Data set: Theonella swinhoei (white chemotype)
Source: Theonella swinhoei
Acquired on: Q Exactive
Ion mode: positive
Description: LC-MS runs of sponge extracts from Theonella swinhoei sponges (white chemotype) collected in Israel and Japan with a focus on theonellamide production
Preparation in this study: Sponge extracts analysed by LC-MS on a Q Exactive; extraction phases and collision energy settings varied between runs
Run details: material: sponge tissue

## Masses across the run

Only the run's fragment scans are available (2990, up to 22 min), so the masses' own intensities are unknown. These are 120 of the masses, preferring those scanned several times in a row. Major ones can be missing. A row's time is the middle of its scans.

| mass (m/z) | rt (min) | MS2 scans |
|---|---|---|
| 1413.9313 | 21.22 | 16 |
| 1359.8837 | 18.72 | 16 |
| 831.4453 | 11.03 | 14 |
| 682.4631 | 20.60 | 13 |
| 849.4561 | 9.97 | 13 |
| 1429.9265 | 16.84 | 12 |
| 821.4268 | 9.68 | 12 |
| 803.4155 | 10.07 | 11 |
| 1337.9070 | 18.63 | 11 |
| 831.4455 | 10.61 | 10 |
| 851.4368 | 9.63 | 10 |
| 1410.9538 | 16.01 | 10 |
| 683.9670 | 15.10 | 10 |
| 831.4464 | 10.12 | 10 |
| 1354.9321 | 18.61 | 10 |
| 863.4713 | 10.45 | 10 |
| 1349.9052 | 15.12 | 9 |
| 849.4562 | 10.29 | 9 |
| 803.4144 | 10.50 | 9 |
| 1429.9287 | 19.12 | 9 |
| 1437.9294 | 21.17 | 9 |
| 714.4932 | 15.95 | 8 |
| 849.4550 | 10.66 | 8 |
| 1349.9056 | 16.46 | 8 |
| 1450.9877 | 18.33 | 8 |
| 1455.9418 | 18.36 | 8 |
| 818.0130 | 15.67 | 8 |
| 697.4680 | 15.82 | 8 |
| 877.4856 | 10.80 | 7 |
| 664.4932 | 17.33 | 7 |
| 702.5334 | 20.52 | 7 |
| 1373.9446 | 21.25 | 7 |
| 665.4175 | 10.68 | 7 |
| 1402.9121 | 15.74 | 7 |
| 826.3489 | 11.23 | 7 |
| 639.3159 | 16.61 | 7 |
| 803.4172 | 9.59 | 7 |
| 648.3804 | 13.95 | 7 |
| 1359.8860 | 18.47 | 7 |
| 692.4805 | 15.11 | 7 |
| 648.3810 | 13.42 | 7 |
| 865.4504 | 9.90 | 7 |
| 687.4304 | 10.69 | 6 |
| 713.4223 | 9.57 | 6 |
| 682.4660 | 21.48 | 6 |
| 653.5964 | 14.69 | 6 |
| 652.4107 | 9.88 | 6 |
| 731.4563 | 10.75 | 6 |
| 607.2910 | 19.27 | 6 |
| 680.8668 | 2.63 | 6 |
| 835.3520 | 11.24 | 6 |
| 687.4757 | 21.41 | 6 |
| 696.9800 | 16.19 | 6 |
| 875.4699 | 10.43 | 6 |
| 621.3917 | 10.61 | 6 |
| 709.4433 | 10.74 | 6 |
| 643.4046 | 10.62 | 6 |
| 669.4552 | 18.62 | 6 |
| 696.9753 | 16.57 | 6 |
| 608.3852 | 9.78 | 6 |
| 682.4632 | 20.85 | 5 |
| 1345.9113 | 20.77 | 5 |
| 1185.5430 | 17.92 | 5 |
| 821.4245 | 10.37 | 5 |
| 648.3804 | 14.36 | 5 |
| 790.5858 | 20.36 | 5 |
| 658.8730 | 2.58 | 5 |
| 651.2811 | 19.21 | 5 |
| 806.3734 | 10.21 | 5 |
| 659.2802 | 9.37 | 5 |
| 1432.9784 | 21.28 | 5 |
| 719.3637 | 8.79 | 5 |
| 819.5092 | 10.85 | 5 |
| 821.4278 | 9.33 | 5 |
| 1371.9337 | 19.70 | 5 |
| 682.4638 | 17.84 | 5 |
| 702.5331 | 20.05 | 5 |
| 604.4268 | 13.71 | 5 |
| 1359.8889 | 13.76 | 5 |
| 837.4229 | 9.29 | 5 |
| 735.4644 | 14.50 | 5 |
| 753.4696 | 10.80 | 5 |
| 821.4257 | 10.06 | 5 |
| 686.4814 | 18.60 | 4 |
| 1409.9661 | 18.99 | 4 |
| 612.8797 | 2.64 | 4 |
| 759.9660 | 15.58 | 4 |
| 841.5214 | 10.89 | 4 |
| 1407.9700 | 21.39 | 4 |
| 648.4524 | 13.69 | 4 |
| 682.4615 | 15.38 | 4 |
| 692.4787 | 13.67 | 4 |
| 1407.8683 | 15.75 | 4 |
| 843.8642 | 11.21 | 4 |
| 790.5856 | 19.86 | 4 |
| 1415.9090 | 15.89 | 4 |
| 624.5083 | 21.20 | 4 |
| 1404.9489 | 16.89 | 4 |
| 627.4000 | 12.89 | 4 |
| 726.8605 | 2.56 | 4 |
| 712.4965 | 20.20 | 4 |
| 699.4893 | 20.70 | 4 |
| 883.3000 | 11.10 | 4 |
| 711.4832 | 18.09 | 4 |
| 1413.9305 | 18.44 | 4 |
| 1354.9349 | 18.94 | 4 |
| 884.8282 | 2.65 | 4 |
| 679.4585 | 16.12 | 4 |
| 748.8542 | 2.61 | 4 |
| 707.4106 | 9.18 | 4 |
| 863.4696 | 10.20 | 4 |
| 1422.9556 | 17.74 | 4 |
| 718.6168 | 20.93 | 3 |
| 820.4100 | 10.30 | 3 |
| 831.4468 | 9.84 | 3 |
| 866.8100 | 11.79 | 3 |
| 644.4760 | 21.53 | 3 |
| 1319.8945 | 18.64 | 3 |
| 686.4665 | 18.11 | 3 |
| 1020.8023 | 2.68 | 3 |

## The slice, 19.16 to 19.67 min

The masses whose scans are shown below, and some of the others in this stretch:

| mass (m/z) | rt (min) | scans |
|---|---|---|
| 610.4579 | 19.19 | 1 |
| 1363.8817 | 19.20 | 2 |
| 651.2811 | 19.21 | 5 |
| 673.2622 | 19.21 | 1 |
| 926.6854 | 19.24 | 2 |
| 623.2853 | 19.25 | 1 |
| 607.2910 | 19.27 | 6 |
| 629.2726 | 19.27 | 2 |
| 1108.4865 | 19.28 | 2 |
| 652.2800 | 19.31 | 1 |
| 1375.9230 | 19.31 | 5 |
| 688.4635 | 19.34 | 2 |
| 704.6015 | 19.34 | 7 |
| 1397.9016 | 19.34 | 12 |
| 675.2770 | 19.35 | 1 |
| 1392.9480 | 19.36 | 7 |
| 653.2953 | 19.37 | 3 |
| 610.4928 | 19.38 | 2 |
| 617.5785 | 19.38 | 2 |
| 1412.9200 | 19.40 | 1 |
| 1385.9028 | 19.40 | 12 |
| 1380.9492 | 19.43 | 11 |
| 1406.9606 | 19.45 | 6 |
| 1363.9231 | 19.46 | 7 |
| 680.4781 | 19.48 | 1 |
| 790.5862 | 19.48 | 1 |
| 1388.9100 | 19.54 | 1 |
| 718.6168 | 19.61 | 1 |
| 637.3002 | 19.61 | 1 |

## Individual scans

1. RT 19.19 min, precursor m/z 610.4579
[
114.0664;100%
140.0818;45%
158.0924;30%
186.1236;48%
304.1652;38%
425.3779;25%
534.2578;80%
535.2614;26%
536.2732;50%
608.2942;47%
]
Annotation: Small ions: 158.0924 C6H12N3O2+, 140.0818 C6H10N3O+, 114.0664 C4H8N3O+.

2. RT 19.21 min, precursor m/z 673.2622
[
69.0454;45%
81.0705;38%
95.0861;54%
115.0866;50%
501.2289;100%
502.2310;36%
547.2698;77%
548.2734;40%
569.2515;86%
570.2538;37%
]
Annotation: Small ions: 115.0866 C5H11N2O+, 95.0861 C7H11+, 81.0705 C6H9+, 69.0454 C3H5N2+.

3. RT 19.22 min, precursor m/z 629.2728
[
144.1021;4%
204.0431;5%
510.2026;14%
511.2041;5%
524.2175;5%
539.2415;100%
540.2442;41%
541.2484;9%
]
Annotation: Assigned product ions: 524.2175 C29H31N3NaO5+, 204.0431 C12H7NNaO+, 144.1021 C7H14NO2+. C36H38N4NaO5+; most likely C36H38N4O5 as [M+Na]+. No structure assigned.

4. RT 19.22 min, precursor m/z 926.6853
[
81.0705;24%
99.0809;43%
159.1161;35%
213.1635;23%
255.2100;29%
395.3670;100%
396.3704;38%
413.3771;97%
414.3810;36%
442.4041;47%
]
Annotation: Small ions: 99.0809 C6H11O+, 81.0705 C6H9+.

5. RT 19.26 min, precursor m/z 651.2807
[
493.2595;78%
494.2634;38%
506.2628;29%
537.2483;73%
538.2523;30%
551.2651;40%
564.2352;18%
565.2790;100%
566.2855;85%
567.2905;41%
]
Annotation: Not annotated.

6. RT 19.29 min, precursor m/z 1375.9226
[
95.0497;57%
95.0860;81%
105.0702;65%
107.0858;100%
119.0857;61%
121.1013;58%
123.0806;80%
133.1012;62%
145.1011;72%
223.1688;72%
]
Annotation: Assigned product ions: 123.0806 C8H11O+, 107.0858 C8H11+, 95.0860 C7H11+. Tentatively Swinholide B, COC1CC(O)CC(O)C(C)C(C(C)C(O)C(C)CCC2CC(OC)CC(C)O2)OC(=O)C=CC(C)=CCC(O)CC2CC=CC(CC(OC)C(C)C(O)CC(O)C(C)C(C(C)C(O)C(C)CCC3CC(OC)CC(C)O3)OC(=O)C=CC(C)=CCC(O)CC3CC=CC(C1)O3)O2 or a related isomer (C77H130O20, [M+H]+).

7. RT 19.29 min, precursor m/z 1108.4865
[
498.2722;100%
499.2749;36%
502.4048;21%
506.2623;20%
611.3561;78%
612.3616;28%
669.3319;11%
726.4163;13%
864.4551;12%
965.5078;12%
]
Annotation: Tentatively CC=CC1CC2C(=O)OC(C)C(NC(=O)C(CC(C)C)NC(=O)c3ccc(Cl)n3O)C(=O)NC(C(C)c3ccccc3)C(=O)NC(CC3CC3[N+](=O)[O-])C(=O)NC(C(C)c3ccccc3)C(=O)NC(C(C)CC)C(=O)N2C1 or a related isomer (C55H72ClN9O12, [M+Na]+). A better scan would help confirm this.

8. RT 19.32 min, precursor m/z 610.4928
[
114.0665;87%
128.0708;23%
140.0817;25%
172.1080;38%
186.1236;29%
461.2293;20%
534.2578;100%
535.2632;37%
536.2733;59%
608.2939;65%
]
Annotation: Small ions: 140.0817 C6H10N3O+, 114.0665 C4H8N3O+.

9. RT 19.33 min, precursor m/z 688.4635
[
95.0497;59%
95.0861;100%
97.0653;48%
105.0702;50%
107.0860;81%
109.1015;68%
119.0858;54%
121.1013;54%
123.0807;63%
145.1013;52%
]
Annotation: Tentative formulas, best first: C36H66NO11+, score 0.68. If right, neutral C36H62O11, [M+NH4]+. If C36H66NO11+: assigned product ions: 109.1015 C8H13+, 107.0860 C8H11+, 95.0861 C7H11+.

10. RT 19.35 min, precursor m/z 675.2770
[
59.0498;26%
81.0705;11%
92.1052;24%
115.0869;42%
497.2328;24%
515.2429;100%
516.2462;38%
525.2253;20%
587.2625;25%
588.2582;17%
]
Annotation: Small ions: 115.0869 C5H11N2O+, 81.0705 C6H9+, 59.0498 C3H7O+.

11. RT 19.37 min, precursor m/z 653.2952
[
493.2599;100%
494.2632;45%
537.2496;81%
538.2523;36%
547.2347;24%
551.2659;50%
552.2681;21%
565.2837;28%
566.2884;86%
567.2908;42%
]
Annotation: Unassigned.

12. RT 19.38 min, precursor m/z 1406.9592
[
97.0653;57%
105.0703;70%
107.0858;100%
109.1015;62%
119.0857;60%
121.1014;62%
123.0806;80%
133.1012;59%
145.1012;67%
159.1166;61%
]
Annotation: Fragment formulas: 145.1012 C11H13+, 123.0806 C8H11O+, 121.1014 C9H13+, 109.1015 C8H13+, 107.0858 C8H11+, 105.0703 C8H9+. C78H136NO20+; most likely C78H132O20 as [M+NH4]+. No structure assigned.
Ranked candidates for C78H132O20 [M+NH4]+: Swinholide A, COC1CC(C)OC(CCC(C)C(O)C(C)C2OC(=O)C=CC(C)=CCC(O)CC3C=CCC(CC(OC)C(C)C(O)CC(O)C(C)C(C(C)C(O)C(C)CCC4CC(OC)CC(C)O4)OC(=O)C=CC(C)=CCC(O)CC4C=CCC(CC(OC)C(C)C(O)CC(O)C2C)O4)O3)C1 (0.07); COC1CC(C)OC(CCC(C)C(O)C(C)C(O)C(C)C2CC(O)C(C)C(OC)CC3CC=CC(CC(O)CC=C(C)C=CC(=O)OC(C(C)CCC4CC(OC)CC(C)O4)C(C)C(O)C(C)C(O)CC(O)C(C)C(OC)CC4CC=CC(CC(O)CC=C(C)C=CC(=O)O2)O4)O3)C1 (0.04); something else (0.89)

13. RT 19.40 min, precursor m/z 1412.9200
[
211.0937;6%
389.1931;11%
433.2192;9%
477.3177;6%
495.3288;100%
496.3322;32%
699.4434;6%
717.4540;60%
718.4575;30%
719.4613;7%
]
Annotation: Best ion formula, uncertain: C78H132NaO20+. The selected precursor is its M+1 isotope peak.

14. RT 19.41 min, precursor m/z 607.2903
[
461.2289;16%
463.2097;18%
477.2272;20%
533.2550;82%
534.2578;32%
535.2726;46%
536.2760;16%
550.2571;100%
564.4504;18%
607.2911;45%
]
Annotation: Elutes with scan 3, and the two masses fit one molecule, C36H38N4O5, as [M+Na]+ there and [M+H]+ here. The ion is then C36H39N4O5+.

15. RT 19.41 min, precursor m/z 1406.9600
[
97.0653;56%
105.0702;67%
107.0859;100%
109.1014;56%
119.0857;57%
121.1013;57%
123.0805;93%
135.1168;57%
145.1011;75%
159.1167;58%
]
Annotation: Fragment formulas: 145.1011 C11H13+, 123.0805 C8H11O+, 107.0859 C8H11+. C78H136NO20+; most likely C78H132O20 as [M+NH4]+. No structure assigned.
Ranked candidates for C78H132O20 [M+NH4]+: Swinholide A, COC1CC(C)OC(CCC(C)C(O)C(C)C2OC(=O)C=CC(C)=CCC(O)CC3C=CCC(CC(OC)C(C)C(O)CC(O)C(C)C(C(C)C(O)C(C)CCC4CC(OC)CC(C)O4)OC(=O)C=CC(C)=CCC(O)CC4C=CCC(CC(OC)C(C)C(O)CC(O)C2C)O4)O3)C1 (0.07); COC1CC(C)OC(CCC(C)C(O)C(C)C(O)C(C)C2CC(O)C(C)C(OC)CC3CC=CC(CC(O)CC=C(C)C=CC(=O)OC(C(C)CCC4CC(OC)CC(C)O4)C(C)C(O)C(C)C(O)CC(O)C(C)C(OC)CC4CC=CC(CC(O)CC=C(C)C=CC(=O)O2)O4)O3)C1 (0.04); something else (0.89)

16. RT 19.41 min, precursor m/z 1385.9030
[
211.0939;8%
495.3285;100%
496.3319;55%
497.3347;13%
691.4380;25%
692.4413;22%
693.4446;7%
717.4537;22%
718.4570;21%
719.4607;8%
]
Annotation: Best ion formula, uncertain: C76H130NaO20+.

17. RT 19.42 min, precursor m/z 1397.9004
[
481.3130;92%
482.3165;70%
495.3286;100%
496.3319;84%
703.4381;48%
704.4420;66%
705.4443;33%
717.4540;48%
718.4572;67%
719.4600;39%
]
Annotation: Assigned ions: 495.3286 C35H43O2+, 481.3130 C34H41O2+. Tentatively swinholide B, COC1CC(C)OC(CCC(C)C(O)C(C)C2OC(=O)C=CC(C)=CCC(O)CC3C=CCC(CC(OC)C(C)C(O)CC(O)C(C)C(C(C)C(O)C(C)CCC4CC(OC)CC(C)O4)OC(=O)C=CC(C)=CCC(O)CC4C=CCC(CC(OC)CC(O)CC(O)C2C)O4)O3)C1 or a related isomer (C77H130O20, [M+Na]+).

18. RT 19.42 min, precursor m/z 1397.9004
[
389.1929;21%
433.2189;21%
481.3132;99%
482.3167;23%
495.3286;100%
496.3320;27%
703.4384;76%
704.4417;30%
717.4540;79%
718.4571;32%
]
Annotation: Peaks explained: 495.3286 C35H43O2+, 481.3132 C34H41O2+, 433.2189 C31H29O2+, 389.1929 C29H25O+. Tentatively swinholide B, COC1CC(C)OC(CCC(C)C(O)C(C)C2OC(=O)C=CC(C)=CCC(O)CC3C=CCC(CC(OC)C(C)C(O)CC(O)C(C)C(C(C)C(O)C(C)CCC4CC(OC)CC(C)O4)OC(=O)C=CC(C)=CCC(O)CC4C=CCC(CC(OC)CC(O)CC(O)C2C)O4)O3)C1 or a related isomer (C77H130O20, [M+Na]+).

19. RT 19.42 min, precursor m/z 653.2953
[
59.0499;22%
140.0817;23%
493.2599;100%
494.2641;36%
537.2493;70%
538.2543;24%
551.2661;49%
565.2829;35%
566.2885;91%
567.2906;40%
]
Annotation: Small ions: 140.0817 C6H10N3O+, 59.0499 C3H7O+.

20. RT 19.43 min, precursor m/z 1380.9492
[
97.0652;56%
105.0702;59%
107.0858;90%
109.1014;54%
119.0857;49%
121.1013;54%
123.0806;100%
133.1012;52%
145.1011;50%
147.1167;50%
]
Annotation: Tentatively hurghadolide A, COC1CC(C)OC(CCC(C)C(O)C(C)C2OC(=O)C=CC(C)=CCC(O)CC3C=CCC(CC(OC)C(C)C(O)CC(O)C(C)C(C(C)C(O)C(C)CCC4CC(OC)CC(C)O4)OC(=O)C(C)=CCC(O)CC4C=CCC(CC(OC)C(C)C(O)CC(O)C2C)O4)O3)C1 or a related isomer (C76H130O20, [M+NH4]+).

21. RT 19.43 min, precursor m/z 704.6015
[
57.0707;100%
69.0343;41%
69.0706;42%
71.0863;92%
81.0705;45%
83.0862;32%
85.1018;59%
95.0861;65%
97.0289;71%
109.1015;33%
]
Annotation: Fragments: 97.0289 C5H5O2+, 71.0863 C5H11+, 57.0707 C4H9+. C40H82NO8+; most likely C40H78O8 as [M+NH4]+. No structure assigned.

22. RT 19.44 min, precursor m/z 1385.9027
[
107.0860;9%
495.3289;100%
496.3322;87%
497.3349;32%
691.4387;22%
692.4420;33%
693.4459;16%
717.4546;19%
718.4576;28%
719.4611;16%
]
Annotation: Peaks explained: 495.3289 C35H43O2+, 107.0860 C8H11+. Best ion formula, uncertain: C76H130NaO20+.

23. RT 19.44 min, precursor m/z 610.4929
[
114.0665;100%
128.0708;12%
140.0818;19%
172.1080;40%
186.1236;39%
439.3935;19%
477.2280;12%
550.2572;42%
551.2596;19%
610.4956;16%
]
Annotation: Small ions: 172.1080 C7H14N3O2+, 140.0818 C6H10N3O+, 114.0665 C4H8N3O+.

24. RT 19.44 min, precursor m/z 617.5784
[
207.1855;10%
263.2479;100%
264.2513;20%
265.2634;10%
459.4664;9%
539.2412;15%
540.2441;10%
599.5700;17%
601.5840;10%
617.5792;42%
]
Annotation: Mass differences fit H2O to 599.5700.

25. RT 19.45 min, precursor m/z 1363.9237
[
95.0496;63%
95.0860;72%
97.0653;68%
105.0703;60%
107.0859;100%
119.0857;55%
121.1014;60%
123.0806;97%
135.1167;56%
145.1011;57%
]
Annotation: Assigned product ions: 123.0806 C8H11O+, 107.0859 C8H11+. Best ion formula, uncertain: C76H131O20+.

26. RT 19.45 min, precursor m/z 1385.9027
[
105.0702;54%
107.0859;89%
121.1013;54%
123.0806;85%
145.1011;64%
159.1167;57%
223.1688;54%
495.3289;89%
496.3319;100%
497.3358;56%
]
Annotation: C76H130NaO20+; most likely C76H130O20 as [M+Na]+. No structure assigned. Another ion of the same compound would help confirm this.

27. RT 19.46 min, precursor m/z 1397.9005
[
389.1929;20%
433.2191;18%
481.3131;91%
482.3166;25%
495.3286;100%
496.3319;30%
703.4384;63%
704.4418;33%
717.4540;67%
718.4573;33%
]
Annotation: Fragments: 495.3286 C35H43O2+, 481.3131 C34H41O2+. Tentatively swinholide B, COC1CC(C)OC(CCC(C)C(O)C(C)C2OC(=O)C=CC(C)=CCC(O)CC3C=CCC(CC(OC)C(C)C(O)CC(O)C(C)C(C(C)C(O)C(C)CCC4CC(OC)CC(C)O4)OC(=O)C=CC(C)=CCC(O)CC4C=CCC(CC(OC)CC(O)CC(O)C2C)O4)O3)C1 or a related isomer (C77H130O20, [M+Na]+).

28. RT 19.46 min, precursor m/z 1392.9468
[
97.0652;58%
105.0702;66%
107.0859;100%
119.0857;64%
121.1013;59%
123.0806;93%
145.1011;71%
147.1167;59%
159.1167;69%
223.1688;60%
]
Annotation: Peaks explained: 159.1167 C12H15+, 145.1011 C11H13+, 123.0806 C8H11O+, 107.0859 C8H11+. C77H134NO20+; most likely C77H130O20 as [M+NH4]+. No structure assigned.

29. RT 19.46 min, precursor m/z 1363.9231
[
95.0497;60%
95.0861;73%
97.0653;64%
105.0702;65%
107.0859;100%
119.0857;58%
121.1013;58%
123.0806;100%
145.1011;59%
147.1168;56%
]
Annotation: Assigned ions: 123.0806 C8H11O+, 107.0859 C8H11+, 105.0702 C8H9+, 95.0861 C7H11+. Best ion formula, uncertain: C76H131O20+.

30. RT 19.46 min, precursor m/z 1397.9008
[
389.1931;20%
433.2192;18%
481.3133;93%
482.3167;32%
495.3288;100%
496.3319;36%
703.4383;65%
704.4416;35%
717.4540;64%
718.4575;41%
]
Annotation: Assigned ions: 495.3288 C35H43O2+, 481.3133 C34H41O2+, 389.1931 C29H25O+. Tentatively swinholide B, COC1CC(C)OC(CCC(C)C(O)C(C)C2OC(=O)C=CC(C)=CCC(O)CC3C=CCC(CC(OC)C(C)C(O)CC(O)C(C)C(C(C)C(O)C(C)CCC4CC(OC)CC(C)O4)OC(=O)C=CC(C)=CCC(O)CC4C=CCC(CC(OC)CC(O)CC(O)C2C)O4)O3)C1 or a related isomer (C77H130O20, [M+Na]+).

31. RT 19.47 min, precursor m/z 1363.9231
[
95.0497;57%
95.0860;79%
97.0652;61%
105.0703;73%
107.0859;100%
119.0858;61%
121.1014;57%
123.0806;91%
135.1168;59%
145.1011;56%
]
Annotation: Best ion formula, uncertain: C76H131O20+.

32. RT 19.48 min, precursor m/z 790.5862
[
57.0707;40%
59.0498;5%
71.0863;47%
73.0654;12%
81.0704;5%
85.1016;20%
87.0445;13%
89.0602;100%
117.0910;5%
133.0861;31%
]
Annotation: Fragment formulas: 89.0602 C4H9O2+, 71.0863 C5H11+. C39H84NO14+; most likely C39H80O14 as [M+NH4]+. No structure assigned. Class: Organooxygen compounds.
Ranked candidates for C39H80O14 [M+NH4]+: CCCCCCCCCCCCCOCCOCCOCCOCCOCCOCCOCCOCCOCCOCCOCCOCCOCCO (0.26); CC(C)CCCCCCCCCCOCCOCCOCCOCCOCCOCCOCCOCCOCCOCCOCCOCCOCCO (0.05); something else (0.69)

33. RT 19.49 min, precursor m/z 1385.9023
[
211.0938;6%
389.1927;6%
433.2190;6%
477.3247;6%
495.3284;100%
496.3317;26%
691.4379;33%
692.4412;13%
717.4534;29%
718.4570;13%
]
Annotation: Best ion formula, uncertain: C76H130NaO20+.

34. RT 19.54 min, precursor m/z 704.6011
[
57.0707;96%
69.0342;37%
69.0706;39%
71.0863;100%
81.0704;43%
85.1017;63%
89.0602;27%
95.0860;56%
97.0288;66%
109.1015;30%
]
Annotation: C40H82NO8+; most likely C40H78O8 as [M+NH4]+. No structure assigned.

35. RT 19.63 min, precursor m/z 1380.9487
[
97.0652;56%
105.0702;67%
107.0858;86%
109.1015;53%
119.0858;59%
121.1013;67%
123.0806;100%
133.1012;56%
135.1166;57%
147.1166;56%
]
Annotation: Assigned ions: 123.0806 C8H11O+, 107.0858 C8H11+. C76H134NO20+; most likely C76H130O20 as [M+NH4]+. No structure assigned.

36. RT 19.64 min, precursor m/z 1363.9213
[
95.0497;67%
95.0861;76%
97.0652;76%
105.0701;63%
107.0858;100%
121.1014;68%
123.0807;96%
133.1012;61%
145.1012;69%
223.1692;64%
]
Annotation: Best ion formula, uncertain: C76H131O20+.

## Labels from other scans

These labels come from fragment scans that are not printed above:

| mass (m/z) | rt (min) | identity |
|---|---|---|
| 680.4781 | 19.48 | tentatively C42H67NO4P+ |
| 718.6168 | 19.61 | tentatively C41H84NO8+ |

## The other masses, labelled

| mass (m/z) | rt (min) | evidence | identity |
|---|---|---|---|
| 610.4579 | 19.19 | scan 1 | unknown |
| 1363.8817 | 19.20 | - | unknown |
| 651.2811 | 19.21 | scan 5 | unknown |
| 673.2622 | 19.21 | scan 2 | unknown |
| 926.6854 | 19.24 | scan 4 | unknown |
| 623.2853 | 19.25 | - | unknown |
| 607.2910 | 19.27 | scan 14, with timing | probably [M+H]+ of the molecule that gives 629.2726 (C36H38N4O5) |
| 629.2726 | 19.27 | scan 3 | probably C36H38N4O5 [M+Na]+ |
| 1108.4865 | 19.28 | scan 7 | tentatively CC=CC1CC2C(=O)OC(C)C(NC(=O)C(CC(C)C)NC(=O)c3ccc(Cl)n3O)C(=O)NC(C(C)c3ccccc3)C(=O)NC(CC3CC3[N+](=O)[O-])C(=O)NC(C(C)c3ccccc3)C(=O)NC(C(C)CC)C(=O)N2C1 or an isomer, C55H72ClN9O12 [M+Na]+ |
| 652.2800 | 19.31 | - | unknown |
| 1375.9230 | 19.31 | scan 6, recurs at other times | tentatively Swinholide B or an isomer, C77H130O20 [M+H]+ (perhaps background, or a peak's tail) |
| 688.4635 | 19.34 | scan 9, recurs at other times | unknown (perhaps background, or a peak's tail) |
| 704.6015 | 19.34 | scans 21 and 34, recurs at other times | probably C40H78O8 [M+NH4]+ (perhaps background, or a peak's tail) |
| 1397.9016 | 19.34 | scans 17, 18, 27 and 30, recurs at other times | tentatively swinholide B or an isomer, C77H130O20 [M+Na]+ (perhaps background, or a peak's tail) |
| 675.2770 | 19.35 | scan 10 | unknown |
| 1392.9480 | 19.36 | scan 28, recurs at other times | probably C77H130O20 [M+NH4]+ (perhaps background, or a peak's tail) |
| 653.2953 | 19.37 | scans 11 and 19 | unknown |
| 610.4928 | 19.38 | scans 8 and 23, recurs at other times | unknown (perhaps background, or a peak's tail) |
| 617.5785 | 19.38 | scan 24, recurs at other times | unknown (perhaps background, or a peak's tail) |
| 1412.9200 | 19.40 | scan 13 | perhaps an isotope peak of C78H132NaO20+ |
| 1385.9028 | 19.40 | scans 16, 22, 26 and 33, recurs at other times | probably C76H130O20 [M+Na]+ (perhaps background, or a peak's tail) |
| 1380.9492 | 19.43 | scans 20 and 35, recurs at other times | tentatively hurghadolide A or an isomer, C76H130O20 [M+NH4]+ (perhaps background, or a peak's tail) |
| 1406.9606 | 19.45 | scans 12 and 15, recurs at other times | probably C78H132O20 [M+NH4]+ (perhaps background, or a peak's tail) |
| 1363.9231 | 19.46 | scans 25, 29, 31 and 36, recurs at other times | tentatively C76H131O20+ (perhaps background, or a peak's tail) |
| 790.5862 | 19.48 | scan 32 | probably C39H80O14 [M+NH4]+ |
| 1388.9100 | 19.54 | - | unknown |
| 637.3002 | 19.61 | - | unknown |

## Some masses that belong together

- At 19.27 min, 2 masses probably come from one molecule, C36H38N4O5: 629.2726 [M+Na]+ and 607.2910 [M+H]+.